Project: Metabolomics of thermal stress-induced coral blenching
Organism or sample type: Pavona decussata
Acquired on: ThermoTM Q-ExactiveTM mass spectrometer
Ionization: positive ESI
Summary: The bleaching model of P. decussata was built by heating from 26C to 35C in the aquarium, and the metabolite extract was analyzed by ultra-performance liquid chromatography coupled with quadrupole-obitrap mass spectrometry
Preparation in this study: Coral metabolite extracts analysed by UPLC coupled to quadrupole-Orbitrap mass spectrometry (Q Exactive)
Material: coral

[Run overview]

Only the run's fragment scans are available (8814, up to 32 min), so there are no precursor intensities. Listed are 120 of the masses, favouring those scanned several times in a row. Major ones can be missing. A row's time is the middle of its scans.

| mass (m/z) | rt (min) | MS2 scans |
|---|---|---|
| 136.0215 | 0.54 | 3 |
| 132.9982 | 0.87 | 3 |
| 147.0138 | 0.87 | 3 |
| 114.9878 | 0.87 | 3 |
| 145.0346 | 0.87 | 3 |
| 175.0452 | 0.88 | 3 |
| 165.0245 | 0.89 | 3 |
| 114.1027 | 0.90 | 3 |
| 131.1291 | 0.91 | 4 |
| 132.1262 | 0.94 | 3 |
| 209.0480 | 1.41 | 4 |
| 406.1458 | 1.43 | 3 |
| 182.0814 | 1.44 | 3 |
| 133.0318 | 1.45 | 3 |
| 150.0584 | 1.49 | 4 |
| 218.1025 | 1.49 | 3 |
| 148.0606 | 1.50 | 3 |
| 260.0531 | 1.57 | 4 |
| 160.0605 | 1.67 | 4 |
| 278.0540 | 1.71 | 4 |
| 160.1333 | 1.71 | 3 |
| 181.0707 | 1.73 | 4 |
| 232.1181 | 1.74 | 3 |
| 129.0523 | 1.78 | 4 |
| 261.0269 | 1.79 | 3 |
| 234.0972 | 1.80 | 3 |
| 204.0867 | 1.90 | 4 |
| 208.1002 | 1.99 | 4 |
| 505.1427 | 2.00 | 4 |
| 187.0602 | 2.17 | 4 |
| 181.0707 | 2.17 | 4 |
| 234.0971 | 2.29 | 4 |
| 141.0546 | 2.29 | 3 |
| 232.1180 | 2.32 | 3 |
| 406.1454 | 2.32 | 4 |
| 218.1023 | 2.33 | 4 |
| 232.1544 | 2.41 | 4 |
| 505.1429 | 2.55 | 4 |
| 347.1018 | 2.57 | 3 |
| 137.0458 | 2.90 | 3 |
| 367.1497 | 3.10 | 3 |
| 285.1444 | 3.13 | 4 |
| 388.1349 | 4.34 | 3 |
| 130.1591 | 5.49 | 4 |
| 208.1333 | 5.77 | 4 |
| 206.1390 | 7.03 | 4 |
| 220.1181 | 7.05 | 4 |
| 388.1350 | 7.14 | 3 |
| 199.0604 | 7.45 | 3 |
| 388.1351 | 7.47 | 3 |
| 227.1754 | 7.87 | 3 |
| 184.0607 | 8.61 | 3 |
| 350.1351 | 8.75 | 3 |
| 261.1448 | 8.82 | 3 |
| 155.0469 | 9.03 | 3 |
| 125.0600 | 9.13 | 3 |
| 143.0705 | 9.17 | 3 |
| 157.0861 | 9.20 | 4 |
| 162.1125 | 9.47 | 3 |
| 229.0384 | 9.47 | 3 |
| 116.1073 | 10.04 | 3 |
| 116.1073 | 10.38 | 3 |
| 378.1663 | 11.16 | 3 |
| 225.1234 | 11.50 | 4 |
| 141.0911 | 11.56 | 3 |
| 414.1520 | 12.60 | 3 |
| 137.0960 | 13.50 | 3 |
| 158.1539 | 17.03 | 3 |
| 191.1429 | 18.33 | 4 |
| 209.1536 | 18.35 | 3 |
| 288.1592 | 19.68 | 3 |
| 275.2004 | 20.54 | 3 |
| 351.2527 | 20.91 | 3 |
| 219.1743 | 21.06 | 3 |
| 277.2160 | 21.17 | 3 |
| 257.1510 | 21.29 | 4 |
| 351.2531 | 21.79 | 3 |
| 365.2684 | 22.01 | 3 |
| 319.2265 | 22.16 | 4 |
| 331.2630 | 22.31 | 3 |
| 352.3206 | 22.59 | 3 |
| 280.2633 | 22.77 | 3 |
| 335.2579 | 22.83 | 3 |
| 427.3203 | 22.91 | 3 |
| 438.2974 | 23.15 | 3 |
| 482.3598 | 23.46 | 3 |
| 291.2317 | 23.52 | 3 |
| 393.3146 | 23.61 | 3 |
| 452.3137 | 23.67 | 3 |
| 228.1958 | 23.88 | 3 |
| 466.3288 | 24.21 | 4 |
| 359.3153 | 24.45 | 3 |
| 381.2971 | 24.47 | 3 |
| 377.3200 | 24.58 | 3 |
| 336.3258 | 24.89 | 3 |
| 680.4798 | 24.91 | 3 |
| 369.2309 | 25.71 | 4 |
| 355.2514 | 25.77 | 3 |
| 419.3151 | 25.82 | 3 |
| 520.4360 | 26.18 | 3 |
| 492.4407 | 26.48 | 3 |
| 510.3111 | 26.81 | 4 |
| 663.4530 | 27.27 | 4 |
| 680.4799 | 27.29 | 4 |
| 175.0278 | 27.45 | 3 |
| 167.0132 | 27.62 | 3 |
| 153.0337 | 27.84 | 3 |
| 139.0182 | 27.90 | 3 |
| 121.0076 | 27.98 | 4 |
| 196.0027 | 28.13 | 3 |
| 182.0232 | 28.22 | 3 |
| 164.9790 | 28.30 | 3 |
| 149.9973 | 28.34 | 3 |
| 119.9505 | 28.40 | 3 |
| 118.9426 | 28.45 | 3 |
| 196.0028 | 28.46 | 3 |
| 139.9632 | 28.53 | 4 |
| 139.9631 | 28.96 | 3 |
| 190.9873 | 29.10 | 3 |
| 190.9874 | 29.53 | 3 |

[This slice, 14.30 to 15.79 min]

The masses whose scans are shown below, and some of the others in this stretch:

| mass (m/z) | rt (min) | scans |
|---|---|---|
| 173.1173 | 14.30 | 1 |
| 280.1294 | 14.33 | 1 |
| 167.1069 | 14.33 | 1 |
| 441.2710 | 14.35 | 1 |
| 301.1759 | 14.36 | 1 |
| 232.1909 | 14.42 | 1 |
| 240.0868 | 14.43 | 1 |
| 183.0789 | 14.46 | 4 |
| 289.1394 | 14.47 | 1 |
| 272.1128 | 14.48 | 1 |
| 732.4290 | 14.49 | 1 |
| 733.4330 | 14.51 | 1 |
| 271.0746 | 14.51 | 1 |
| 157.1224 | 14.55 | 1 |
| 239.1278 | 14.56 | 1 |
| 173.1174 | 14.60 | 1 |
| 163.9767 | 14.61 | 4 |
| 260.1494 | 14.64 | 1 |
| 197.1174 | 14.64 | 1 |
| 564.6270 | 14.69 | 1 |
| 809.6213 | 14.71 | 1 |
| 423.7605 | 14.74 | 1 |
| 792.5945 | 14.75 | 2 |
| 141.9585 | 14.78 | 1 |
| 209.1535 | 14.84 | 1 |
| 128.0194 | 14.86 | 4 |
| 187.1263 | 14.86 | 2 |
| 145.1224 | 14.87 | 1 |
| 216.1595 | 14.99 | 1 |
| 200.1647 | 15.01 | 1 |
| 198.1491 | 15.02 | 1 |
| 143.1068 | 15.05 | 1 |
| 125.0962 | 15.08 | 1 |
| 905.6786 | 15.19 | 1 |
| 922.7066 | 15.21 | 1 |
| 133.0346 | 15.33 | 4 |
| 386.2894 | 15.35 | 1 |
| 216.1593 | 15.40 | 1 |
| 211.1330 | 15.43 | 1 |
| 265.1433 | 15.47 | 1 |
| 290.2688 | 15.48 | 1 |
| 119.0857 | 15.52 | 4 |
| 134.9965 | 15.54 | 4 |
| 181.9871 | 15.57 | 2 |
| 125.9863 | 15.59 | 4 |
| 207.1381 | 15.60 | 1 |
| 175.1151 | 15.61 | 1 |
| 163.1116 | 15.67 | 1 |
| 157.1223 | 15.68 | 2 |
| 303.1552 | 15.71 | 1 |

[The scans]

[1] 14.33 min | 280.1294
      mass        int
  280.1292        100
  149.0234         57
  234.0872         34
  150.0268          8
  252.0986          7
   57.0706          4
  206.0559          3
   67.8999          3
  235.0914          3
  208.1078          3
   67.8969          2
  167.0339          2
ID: Best formula C13H17N3O4 as [M+H]+; not identified further.
Assigned peaks: 57.0706 = C4H9+; 149.0234 = C8H5O3+; 206.0559 = C9H8N3O3+ (C4H10O lost); 208.1078 = C10H14N3O2+ (C3H4O2 lost); 234.0872 = C11H12N3O3+ (C2H6O lost); 252.0986 = C11H14N3O4+ (C2H4 lost); 280.1292 = C13H18N3O4+ precursor

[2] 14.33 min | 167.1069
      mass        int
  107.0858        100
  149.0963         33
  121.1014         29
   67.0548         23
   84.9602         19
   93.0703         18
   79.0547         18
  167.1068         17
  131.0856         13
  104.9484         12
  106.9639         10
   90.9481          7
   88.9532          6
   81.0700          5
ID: The ion is C10H15O2+. Confidence 1.00.
Assigned peaks: 67.0548 = C5H7+; 79.0547 = C6H7+ (C4H8O2 lost); 81.0700 = C6H9+ (C4H6O2 lost); 93.0703 = C7H9+ (C3H6O2 lost); 107.0858 = C8H11+ (C2H4O2 lost); 121.1014 = C9H13+ (CH2O2 lost); 131.0856 = C10H11+ (2 H2O lost); 149.0963 = C10H13O+ (H2O lost); 167.1068 = C10H15O2+ precursor

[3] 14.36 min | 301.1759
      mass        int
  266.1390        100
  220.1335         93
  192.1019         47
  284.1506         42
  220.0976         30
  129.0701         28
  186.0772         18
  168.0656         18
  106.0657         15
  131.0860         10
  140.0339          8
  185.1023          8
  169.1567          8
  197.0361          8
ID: Ion C14H25N2O5+, likely [M+NH4]+ of C14H21NO5; structure open. Confidence 0.76.
Assigned peaks: 106.0657 = C7H8N+; 129.0701 = C10H9+; 131.0860 = C10H11+; 140.0339 = C6H6NO3+; 168.0656 = C8H10NO3+; 186.0772 = C8H12NO4+; 192.1019 = C11H14NO2+; 220.0976 = C12H14NO3+; 220.1335 = C13H18NO2+; 266.1390 = C14H20NO4+ (H2O + NH3 lost); 284.1506 = C14H22NO5+ (NH3 lost)

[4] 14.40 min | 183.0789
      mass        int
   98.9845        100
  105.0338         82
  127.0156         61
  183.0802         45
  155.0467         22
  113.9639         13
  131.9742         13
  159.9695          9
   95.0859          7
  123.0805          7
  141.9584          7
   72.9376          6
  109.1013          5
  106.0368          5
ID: Tentatively Triethyl phosphate, CCOP(=O)(OCC)OCC (C6H15O4P, [M+H]+). This scan alone may not settle the call. Confidence 0.55.
Candidates for C6H15O4P [M+H]+, with the chance of each: Triethyl phosphate, CCOP(=O)(OCC)OCC: 55%; other: 45%
Assigned peaks: 98.9845 = H4O4P+ (C6H12 lost); 127.0156 = C2H8O4P+ (C4H8 lost); 155.0467 = C4H12O4P+ (C2H4 lost); 183.0802 = C6H16O4P+ precursor

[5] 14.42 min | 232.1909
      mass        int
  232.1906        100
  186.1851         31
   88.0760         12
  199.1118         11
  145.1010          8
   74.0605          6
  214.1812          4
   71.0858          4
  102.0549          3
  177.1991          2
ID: Ion C12H26NO3+, likely [M+H]+ of C12H25NO3; structure open. Confidence 0.97. Class: Carboxylic acids and derivatives.
Candidates for C12H25NO3 [M+H]+, with the chance of each: CCCCCCCCN(CCO)CC(=O)O (in silico): 16%; other: 84%
Assigned peaks: 71.0858 = C5H11+; 74.0605 = C3H8NO+; 88.0760 = C4H10NO+; 102.0549 = C4H8NO2+; 186.1851 = C11H24NO+ (CH2O2 lost); 214.1812 = C12H24NO2+ (H2O lost); 232.1906 = C12H26NO3+ precursor

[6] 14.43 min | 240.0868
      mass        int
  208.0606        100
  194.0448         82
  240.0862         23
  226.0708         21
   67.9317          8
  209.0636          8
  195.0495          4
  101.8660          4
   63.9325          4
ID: Ion C11H14NO5+, likely [M+H]+ of C11H13NO5; structure open. Confidence 0.85.
Assigned peaks: 194.0448 = C9H8NO4+ (C2H6O lost); 208.0606 = C10H10NO4+ (CH4O lost); 226.0708 = C10H12NO5+ (CH2 lost); 240.0862 = C11H14NO5+ precursor

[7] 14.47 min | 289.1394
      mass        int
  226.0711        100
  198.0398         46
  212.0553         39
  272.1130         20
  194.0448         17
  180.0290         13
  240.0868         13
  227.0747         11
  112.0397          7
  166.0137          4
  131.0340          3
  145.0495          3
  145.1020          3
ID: Best ion formula, uncertain: C12H21N2O6+. Confidence 0.78.
Assigned peaks: 112.0397 = C5H6NO2+; 194.0448 = C9H8NO4+; 212.0553 = C9H10NO5+; 226.0711 = C10H12NO5+; 240.0868 = C11H14NO5+; 272.1130 = C12H18NO6+ (NH3 lost)

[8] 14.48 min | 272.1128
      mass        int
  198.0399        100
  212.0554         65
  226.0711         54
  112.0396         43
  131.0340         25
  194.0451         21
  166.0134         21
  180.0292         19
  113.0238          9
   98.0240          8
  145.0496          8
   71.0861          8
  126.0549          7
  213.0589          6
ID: Ion C12H18NO6+, likely [M+H]+ of C12H17NO6; structure open. Confidence 0.91.
Assigned peaks: 71.0861 = C5H11+; 98.0240 = C4H4NO2+; 112.0396 = C5H6NO2+; 113.0238 = C5H5O3+; 126.0549 = C6H8NO2+; 131.0340 = C5H7O4+; 145.0496 = C6H9O4+; 194.0451 = C9H8NO4+; 198.0399 = C8H8NO5+ (C4H10O lost); 212.0554 = C9H10NO5+ (C3H8O lost); 226.0711 = C10H12NO5+ (C2H6O lost)

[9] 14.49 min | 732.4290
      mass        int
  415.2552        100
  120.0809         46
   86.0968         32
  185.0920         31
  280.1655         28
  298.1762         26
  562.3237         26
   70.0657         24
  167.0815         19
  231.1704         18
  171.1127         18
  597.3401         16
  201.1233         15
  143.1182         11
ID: Ion C36H58N7O9+, likely [M+H]+ of C36H57N7O9; structure open. Confidence 0.91.
Assigned peaks: 70.0657 = C4H8N+; 86.0968 = C5H12N+; 120.0809 = C8H10N+; 143.1182 = C7H15N2O+; 167.0815 = C8H11N2O2+; 171.1127 = C8H15N2O2+; 185.0920 = C8H13N2O3+; 201.1233 = C9H17N2O3+; 231.1704 = C11H23N2O3+; 280.1655 = C14H22N3O3+; 298.1762 = C14H24N3O4+; 415.2552 = C19H35N4O6+; 562.3237 = C28H44N5O7+; 597.3401 = C31H45N6O6+

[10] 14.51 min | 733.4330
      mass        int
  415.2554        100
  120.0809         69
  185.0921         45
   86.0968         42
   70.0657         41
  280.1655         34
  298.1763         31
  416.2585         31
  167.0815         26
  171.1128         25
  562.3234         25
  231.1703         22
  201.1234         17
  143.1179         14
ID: Ion C36H58N7O9+, likely [M+H]+ of C36H57N7O9; structure open. The selected precursor is its M+1 isotope peak. Confidence 0.83.

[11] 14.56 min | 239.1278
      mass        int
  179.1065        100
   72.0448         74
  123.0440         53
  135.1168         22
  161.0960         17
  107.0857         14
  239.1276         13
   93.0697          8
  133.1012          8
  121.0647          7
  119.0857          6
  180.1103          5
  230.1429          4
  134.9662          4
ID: Ion C13H19O4+, likely [M+H]+ of C13H18O4; structure open. This scan alone may not settle the call. Confidence 0.91.
Candidates for C13H18O4 [M+H]+, with the chance of each: CC(=O)OC1CC(C)(C)C2=CC(=O)OC2(C)C1 (in silico): 15%; CC(=O)OC1CCC2(C)OC(=O)C=C2C1(C)C: 8%; other: 77%
Assigned peaks: 93.0697 = C7H9+; 107.0857 = C8H11+; 119.0857 = C9H11+; 121.0647 = C8H9O+; 123.0440 = C7H7O2+; 133.1012 = C10H13+; 135.1168 = C10H15+; 161.0960 = C11H13O+ (C2H6O3 lost); 179.1065 = C11H15O2+ (C2H4O2 lost); 239.1276 = C13H19O4+ precursor

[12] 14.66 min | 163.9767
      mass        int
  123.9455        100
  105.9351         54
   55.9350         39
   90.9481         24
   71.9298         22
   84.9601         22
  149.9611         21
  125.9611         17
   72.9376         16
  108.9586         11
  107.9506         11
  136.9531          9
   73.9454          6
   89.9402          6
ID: Reads as inorganic or metal-containing ion. Confidence 0.80.

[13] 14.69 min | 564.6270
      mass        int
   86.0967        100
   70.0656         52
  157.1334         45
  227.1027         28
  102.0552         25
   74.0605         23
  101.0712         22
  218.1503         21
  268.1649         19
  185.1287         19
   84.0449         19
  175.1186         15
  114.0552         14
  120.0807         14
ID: Low-mass fragments fit 120.0807 C8H10N+, 114.0552 C5H8NO2+, 102.0552 C4H8NO2+, 101.0712 C4H9N2O+, 86.0967 C5H12N+, 84.0449 C4H6NO+, 74.0605 C3H8NO+, 70.0656 C4H8N+. Commonly read as 86.0967 (leucine or isoleucine immonium), 84.0449 (glutamate or glutamine fragment), 70.0656 (proline immonium), though other structures fit.

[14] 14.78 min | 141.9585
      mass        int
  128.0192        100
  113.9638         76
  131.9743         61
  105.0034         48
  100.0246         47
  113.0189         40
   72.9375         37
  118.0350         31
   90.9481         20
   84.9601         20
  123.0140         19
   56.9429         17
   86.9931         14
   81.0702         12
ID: Likely iron adduct ion: FeC3H4NO2+. Confidence 0.93.

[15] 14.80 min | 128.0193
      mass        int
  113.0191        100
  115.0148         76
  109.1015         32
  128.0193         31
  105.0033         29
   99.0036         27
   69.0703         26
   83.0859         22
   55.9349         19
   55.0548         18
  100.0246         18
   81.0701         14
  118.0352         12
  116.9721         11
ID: Mass differences fit CO to 100.0246.

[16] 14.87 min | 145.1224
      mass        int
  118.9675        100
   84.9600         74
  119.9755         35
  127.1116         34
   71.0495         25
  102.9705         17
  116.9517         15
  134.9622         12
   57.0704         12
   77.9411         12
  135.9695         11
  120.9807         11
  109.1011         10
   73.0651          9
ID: Ion C8H17O2+, likely [M+H]+ of C8H16O2; structure open. Much of the strong signal is not assigned to this ion.

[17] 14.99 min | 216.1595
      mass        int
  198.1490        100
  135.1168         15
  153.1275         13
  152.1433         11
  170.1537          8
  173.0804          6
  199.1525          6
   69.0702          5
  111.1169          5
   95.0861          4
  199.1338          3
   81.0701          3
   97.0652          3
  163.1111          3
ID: Ion C11H22NO3+, likely [M+H]+ of C11H21NO3; structure open. Confidence 0.97.
Candidates for C11H21NO3 [M+H]+, with the chance of each: 11-amino-11-oxoundecanoic acid, NC(=O)CCCCCCCCCC(=O)O (in silico): 19%; 11-amino-2-oxoundecanoic acid, NCCCCCCCCCC(=O)C(=O)O: 3%; other: 78%
Assigned peaks: 69.0702 = C5H9+; 111.1169 = C8H15+; 135.1168 = C10H15+; 152.1433 = C10H18N+ (CH2O2 + H2O lost); 153.1275 = C10H17O+ (CH5NO2 lost); 170.1537 = C10H20NO+ (CH2O2 lost); 198.1490 = C11H20NO2+ (H2O lost)

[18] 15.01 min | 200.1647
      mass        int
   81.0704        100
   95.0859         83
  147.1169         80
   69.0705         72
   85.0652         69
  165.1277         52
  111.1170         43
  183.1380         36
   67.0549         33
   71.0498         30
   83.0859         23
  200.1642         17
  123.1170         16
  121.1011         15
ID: The ion is C11H22NO2+. Confidence 0.98.
Assigned peaks: 67.0549 = C5H7+; 69.0705 = C5H9+; 71.0498 = C4H7O+; 81.0704 = C6H9+; 83.0859 = C6H11+; 85.0652 = C5H9O+; 95.0859 = C7H11+; 111.1170 = C8H15+ (C3H7NO2 lost); 121.1011 = C9H13+; 123.1170 = C9H15+ (C2H7NO2 lost); 147.1169 = C11H15+ (2 H2O + NH3 lost); 165.1277 = C11H17O+ (H2O + NH3 lost); 183.1380 = C11H19O2+ (NH3 lost); 200.1642 = C11H22NO2+ precursor

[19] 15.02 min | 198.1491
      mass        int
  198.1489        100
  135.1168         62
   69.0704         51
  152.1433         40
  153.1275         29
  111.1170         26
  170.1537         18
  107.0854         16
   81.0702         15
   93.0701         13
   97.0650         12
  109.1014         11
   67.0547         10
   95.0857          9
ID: Elutes with scan 17, and the two masses fit one molecule, C11H21NO3, as [M+H]+ there and [M+H-H2O]+ here. So this ion is probably C11H20NO2+.
Assigned peaks: 67.0547 = C5H7+; 69.0704 = C5H9+; 81.0702 = C6H9+; 93.0701 = C7H9+; 95.0857 = C7H11+; 97.0650 = C6H9O+; 107.0854 = C8H11+ (C3H9NO2 lost); 109.1014 = C8H13+ (C3H7NO2 lost); 111.1170 = C8H15+ (C3H5NO2 lost); 135.1168 = C10H15+ (CH5NO2 lost); 152.1433 = C10H18N+ (CH2O2 lost); 153.1275 = C10H17O+ (CH3NO lost); 170.1537 = C10H20NO+ (CO lost); 198.1489 = C11H20NO2+ precursor

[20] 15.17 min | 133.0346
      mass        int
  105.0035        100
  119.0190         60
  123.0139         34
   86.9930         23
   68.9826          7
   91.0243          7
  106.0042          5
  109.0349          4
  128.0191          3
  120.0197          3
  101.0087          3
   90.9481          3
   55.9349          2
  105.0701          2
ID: Likely magnesium adduct ion: MgC3H9O4+. Confidence 0.97.

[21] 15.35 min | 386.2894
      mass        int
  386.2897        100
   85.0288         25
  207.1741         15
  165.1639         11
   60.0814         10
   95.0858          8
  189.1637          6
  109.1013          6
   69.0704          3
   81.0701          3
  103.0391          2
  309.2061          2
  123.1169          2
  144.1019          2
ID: acylcarnitine; CAR 14:1;O; C21H39NO5; [M+H]+.
Assigned peaks: 60.0814 = C3H10N+; 69.0704 = C5H9+; 81.0701 = C6H9+; 85.0288 = C4H5O2+; 95.0858 = C7H11+; 103.0391 = C4H7O3+; 109.1013 = C8H13+; 123.1169 = C9H15+; 144.1019 = C7H14NO2+; 165.1639 = C12H21+; 189.1637 = C14H21+; 207.1741 = C14H23O+; 309.2061 = C18H29O4+; 386.2897 = C21H40NO5+ precursor

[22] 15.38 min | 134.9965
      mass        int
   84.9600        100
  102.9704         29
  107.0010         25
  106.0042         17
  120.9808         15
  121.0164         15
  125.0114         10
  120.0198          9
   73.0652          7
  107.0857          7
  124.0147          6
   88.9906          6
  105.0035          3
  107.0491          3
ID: Reads as metal adduct ion. Confidence 0.83.

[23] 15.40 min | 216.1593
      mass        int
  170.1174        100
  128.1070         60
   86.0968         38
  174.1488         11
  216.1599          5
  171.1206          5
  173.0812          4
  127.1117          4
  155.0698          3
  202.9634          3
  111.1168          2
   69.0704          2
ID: C11H21NO3, seen as [M+H]+; assigned to Ethyl 3-(N-butylacetamido)propionate, CCCCN(CCC(=O)OCC)C(C)=O. Confidence 0.95. Class: Carboxylic acids and derivatives.
Candidates for C11H21NO3 [M+H]+, with the chance of each: Ethyl 3-(N-butylacetamido)propionate, CCCCN(CCC(=O)OCC)C(C)=O: 95%; other: 5%
Assigned peaks: 86.0968 = C5H12N+; 128.1070 = C7H14NO+ from *CN(CCCC)C(C)=O; 170.1174 = C9H16NO2+ (C2H6O lost); 174.1488 = C9H20NO2+ (C2H2O lost); 216.1599 = C11H22NO3+ precursor

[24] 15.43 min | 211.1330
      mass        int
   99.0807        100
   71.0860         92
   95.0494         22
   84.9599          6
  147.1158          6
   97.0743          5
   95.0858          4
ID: Ion C12H19O3+, likely [M+H]+ of C12H18O3; structure open. Confidence 0.82.
Candidates for C12H18O3 [M+H]+, with the chance of each: CCCCCC(=O)OC=CC=C(C)C=O (in silico): 7%; 2-hexanoylcyclohexane-1,3-dione, CCCCCC(=O)C1C(=O)CCCC1=O: 5%; other: 88%
Assigned peaks: 71.0860 = C5H11+; 95.0494 = C6H7O+; 95.0858 = C7H11+; 99.0807 = C6H11O+

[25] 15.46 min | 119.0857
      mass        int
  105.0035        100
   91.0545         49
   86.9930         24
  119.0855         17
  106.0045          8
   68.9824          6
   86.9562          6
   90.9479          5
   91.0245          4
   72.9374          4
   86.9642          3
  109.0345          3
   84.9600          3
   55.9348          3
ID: Mass differences fit C2H4 to 91.0545. Low-mass fragments fit 91.0545 C7H7+. Commonly read as 91.0545 (benzyl or tropylium), though other structures fit.

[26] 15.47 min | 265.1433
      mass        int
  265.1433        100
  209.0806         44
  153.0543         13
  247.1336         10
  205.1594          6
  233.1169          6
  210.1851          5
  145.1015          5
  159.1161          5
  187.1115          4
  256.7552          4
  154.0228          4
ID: The ion is C15H21O4+. Confidence 0.99. Class: Prenol lipids.
Assigned peaks: 145.1015 = C11H13+; 153.0543 = C8H9O3+; 159.1161 = C12H15+; 187.1115 = C13H15O+ (C2H6O3 lost); 209.0806 = C11H13O4+ (C4H8 lost); 233.1169 = C14H17O3+ (CH4O lost); 247.1336 = C15H19O3+ (H2O lost); 265.1433 = C15H21O4+ precursor

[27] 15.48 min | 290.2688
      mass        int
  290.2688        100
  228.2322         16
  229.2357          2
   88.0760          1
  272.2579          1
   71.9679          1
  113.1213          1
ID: Ion C16H36NO3+, likely [M+H]+ of C16H35NO3; structure open. Confidence 0.80.
Candidates for C16H35NO3 [M+H]+, with the chance of each: N,N-bis(2-hydroxyethyl)dodecan-1-amine oxide, CCCCCCCCCCCC[N+]([O-])(CCO)CCO: 23%; 2-[decyl-[2-(2-hydroxyethoxy)ethyl]amino]ethanol, CCCCCCCCCCN(CCO)CCOCCO: 21%; 1-[bis(2-hydroxyethyl)amino]dodecan-2-ol, CCCCCCCCCCC(O)CN(CCO)CCO: 5%; other: 51%
Assigned peaks: 88.0760 = C4H10NO+; 228.2322 = C14H30NO+ (C2H6O2 lost); 272.2579 = C16H34NO2+ (H2O lost); 290.2688 = C16H36NO3+ precursor

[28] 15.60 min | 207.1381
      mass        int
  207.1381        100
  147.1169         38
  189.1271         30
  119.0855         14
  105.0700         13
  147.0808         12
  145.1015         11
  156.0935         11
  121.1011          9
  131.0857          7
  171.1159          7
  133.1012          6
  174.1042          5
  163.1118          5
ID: Ion C13H19O2+, likely [M+H]+ of C13H18O2; structure open. Confidence 0.75.
Candidates for C13H18O2 [M+H]+, with the chance of each: CC1=CCC2(O1)C(C)=CC(=O)CC2(C)C: 5%; 4-Oxo-b-ionone, CC(=O)C=CC1=C(C)C(=O)CCC1(C)C: 5%; 3,5,5-trimethyl-4-[(E)-3-oxobut-1-enyl]cyclohex-2-en-1-one, CC(=O)C=CC1C(C)=CC(=O)CC1(C)C: 5%; C=C1C=CCC(C)(C)C1(O)C=CC(C)=O: 3%; other: 82%
Assigned peaks: 105.0700 = C8H9+; 119.0855 = C9H11+ (C4H8O2 lost); 121.1011 = C9H13+ (C4H6O2 lost); 131.0857 = C10H11+ (C3H8O2 lost); 133.1012 = C10H13+ (C3H6O2 lost); 145.1015 = C11H13+ (C2H6O2 lost); 147.0808 = C10H11O+ (C3H8O lost); 147.1169 = C11H15+ (C2H4O2 lost); 156.0935 = C12H12+•; 163.1118 = C11H15O+ (C2H4O lost); 174.1042 = C12H14O+•; 189.1271 = C13H17O+ (H2O lost); 207.1381 = C13H19O2+ precursor

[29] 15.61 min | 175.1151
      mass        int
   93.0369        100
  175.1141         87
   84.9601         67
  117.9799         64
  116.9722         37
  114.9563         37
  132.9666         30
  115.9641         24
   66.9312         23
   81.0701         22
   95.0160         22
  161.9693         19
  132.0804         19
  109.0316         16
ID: Unknown.

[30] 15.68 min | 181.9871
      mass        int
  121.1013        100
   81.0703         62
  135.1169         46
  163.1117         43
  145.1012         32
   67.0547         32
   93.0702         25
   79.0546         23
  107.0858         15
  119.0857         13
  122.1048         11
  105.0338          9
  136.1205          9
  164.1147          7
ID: Reads as inorganic or metal-containing ion. This scan alone may not settle the call. Confidence 0.78.

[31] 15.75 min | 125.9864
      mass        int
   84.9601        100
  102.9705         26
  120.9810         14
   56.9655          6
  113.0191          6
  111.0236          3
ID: Likely calcium adduct ion: CaC3H4NO2+. Confidence 0.65.

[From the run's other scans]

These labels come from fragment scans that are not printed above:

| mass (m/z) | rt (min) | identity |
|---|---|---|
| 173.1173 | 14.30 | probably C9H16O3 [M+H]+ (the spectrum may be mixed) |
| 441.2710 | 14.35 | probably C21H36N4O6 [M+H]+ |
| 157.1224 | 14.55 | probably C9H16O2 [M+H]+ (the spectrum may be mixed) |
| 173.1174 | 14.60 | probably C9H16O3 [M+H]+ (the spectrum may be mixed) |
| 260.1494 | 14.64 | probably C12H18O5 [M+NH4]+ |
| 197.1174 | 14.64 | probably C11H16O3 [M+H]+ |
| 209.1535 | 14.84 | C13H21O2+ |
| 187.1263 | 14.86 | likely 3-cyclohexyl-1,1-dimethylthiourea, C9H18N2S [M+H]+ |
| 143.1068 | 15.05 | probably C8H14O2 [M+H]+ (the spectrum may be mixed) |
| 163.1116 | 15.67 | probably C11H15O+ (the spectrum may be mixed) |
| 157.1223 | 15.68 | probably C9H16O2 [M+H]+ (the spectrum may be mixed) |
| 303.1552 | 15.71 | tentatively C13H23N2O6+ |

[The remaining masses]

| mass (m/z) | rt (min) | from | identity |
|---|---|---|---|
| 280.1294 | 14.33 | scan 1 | probably C13H17N3O4 [M+H]+ |
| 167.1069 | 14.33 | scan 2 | C10H15O2+ |
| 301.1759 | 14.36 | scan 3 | probably C14H21NO5 [M+NH4]+ |
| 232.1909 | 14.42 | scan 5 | probably C12H25NO3 [M+H]+ |
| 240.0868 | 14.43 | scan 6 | probably C11H13NO5 [M+H]+ |
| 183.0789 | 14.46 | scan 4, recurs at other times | tentatively Triethyl phosphate, C6H15O4P [M+H]+, usually a lab contaminant (perhaps background, or a peak's tail) |
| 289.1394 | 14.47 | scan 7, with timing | probably [M+NH4]+ of the molecule that gives 272.1128 (C12H17NO6) |
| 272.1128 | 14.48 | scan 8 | probably C12H17NO6 [M+H]+ |
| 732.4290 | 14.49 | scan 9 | probably C36H57N7O9 [M+H]+ |
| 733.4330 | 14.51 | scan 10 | perhaps an isotope peak of C36H58N7O9+ |
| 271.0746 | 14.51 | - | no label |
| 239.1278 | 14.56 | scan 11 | probably C13H18O4 [M+H]+ |
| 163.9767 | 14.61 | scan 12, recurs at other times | probably an inorganic or metal-containing ion (perhaps background, or a peak's tail) |
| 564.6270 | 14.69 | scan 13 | no label |
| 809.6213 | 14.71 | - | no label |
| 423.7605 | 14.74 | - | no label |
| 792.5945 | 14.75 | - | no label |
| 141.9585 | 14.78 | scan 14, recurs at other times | probably an iron adduct ion (perhaps background, or a peak's tail) |
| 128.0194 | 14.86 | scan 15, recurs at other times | no label (perhaps background, or a peak's tail) |
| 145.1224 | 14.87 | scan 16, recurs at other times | probably C8H16O2 [M+H]+ (the spectrum may be mixed) (perhaps background, or a peak's tail) |
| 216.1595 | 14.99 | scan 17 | probably C11H21NO3 [M+H]+ |
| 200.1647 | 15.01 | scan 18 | C11H22NO2+ |
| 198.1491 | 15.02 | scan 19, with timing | probably [M+H-H2O]+ of the molecule that gives 216.1595 (C11H21NO3) |
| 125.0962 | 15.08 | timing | probably [M+H-H2O]+ of the molecule that gives 143.1068 (C8H14O2) |
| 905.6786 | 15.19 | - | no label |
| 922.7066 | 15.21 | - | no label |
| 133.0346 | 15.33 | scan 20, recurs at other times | probably a magnesium adduct ion (perhaps background, or a peak's tail) |
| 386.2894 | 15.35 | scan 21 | CAR 14:1;O, C21H39NO5 [M+H]+ |
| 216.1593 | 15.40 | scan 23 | Ethyl 3-(N-butylacetamido)propionate, C11H21NO3 [M+H]+ |
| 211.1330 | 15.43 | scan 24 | probably C12H18O3 [M+H]+ |
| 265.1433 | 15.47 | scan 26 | C15H21O4+ |
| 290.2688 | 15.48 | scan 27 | probably C16H35NO3 [M+H]+ |
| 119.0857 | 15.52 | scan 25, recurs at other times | no label (perhaps background, or a peak's tail) |
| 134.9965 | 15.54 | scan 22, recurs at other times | probably a metal adduct ion (perhaps background, or a peak's tail) |
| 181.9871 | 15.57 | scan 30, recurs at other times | probably an inorganic or metal-containing ion (perhaps background, or a peak's tail) |
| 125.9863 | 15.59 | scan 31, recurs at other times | probably a calcium adduct ion (perhaps background, or a peak's tail) |
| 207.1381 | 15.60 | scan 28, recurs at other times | probably C13H18O2 [M+H]+ (perhaps background, or a peak's tail) |
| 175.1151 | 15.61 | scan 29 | no label |

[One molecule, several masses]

- At 14.48 min, 2 masses probably come from one molecule, C12H17NO6: 272.1128 [M+H]+ and 289.1394 [M+NH4]+.
- At 14.99 min, 2 masses probably come from one molecule, C11H21NO3: 216.1595 [M+H]+ and 198.1491 [M+H-H2O]+.
- At 15.05 min, 2 masses probably come from one molecule, C8H14O2: 143.1068 [M+H]+ and 125.0962 [M+H-H2O]+.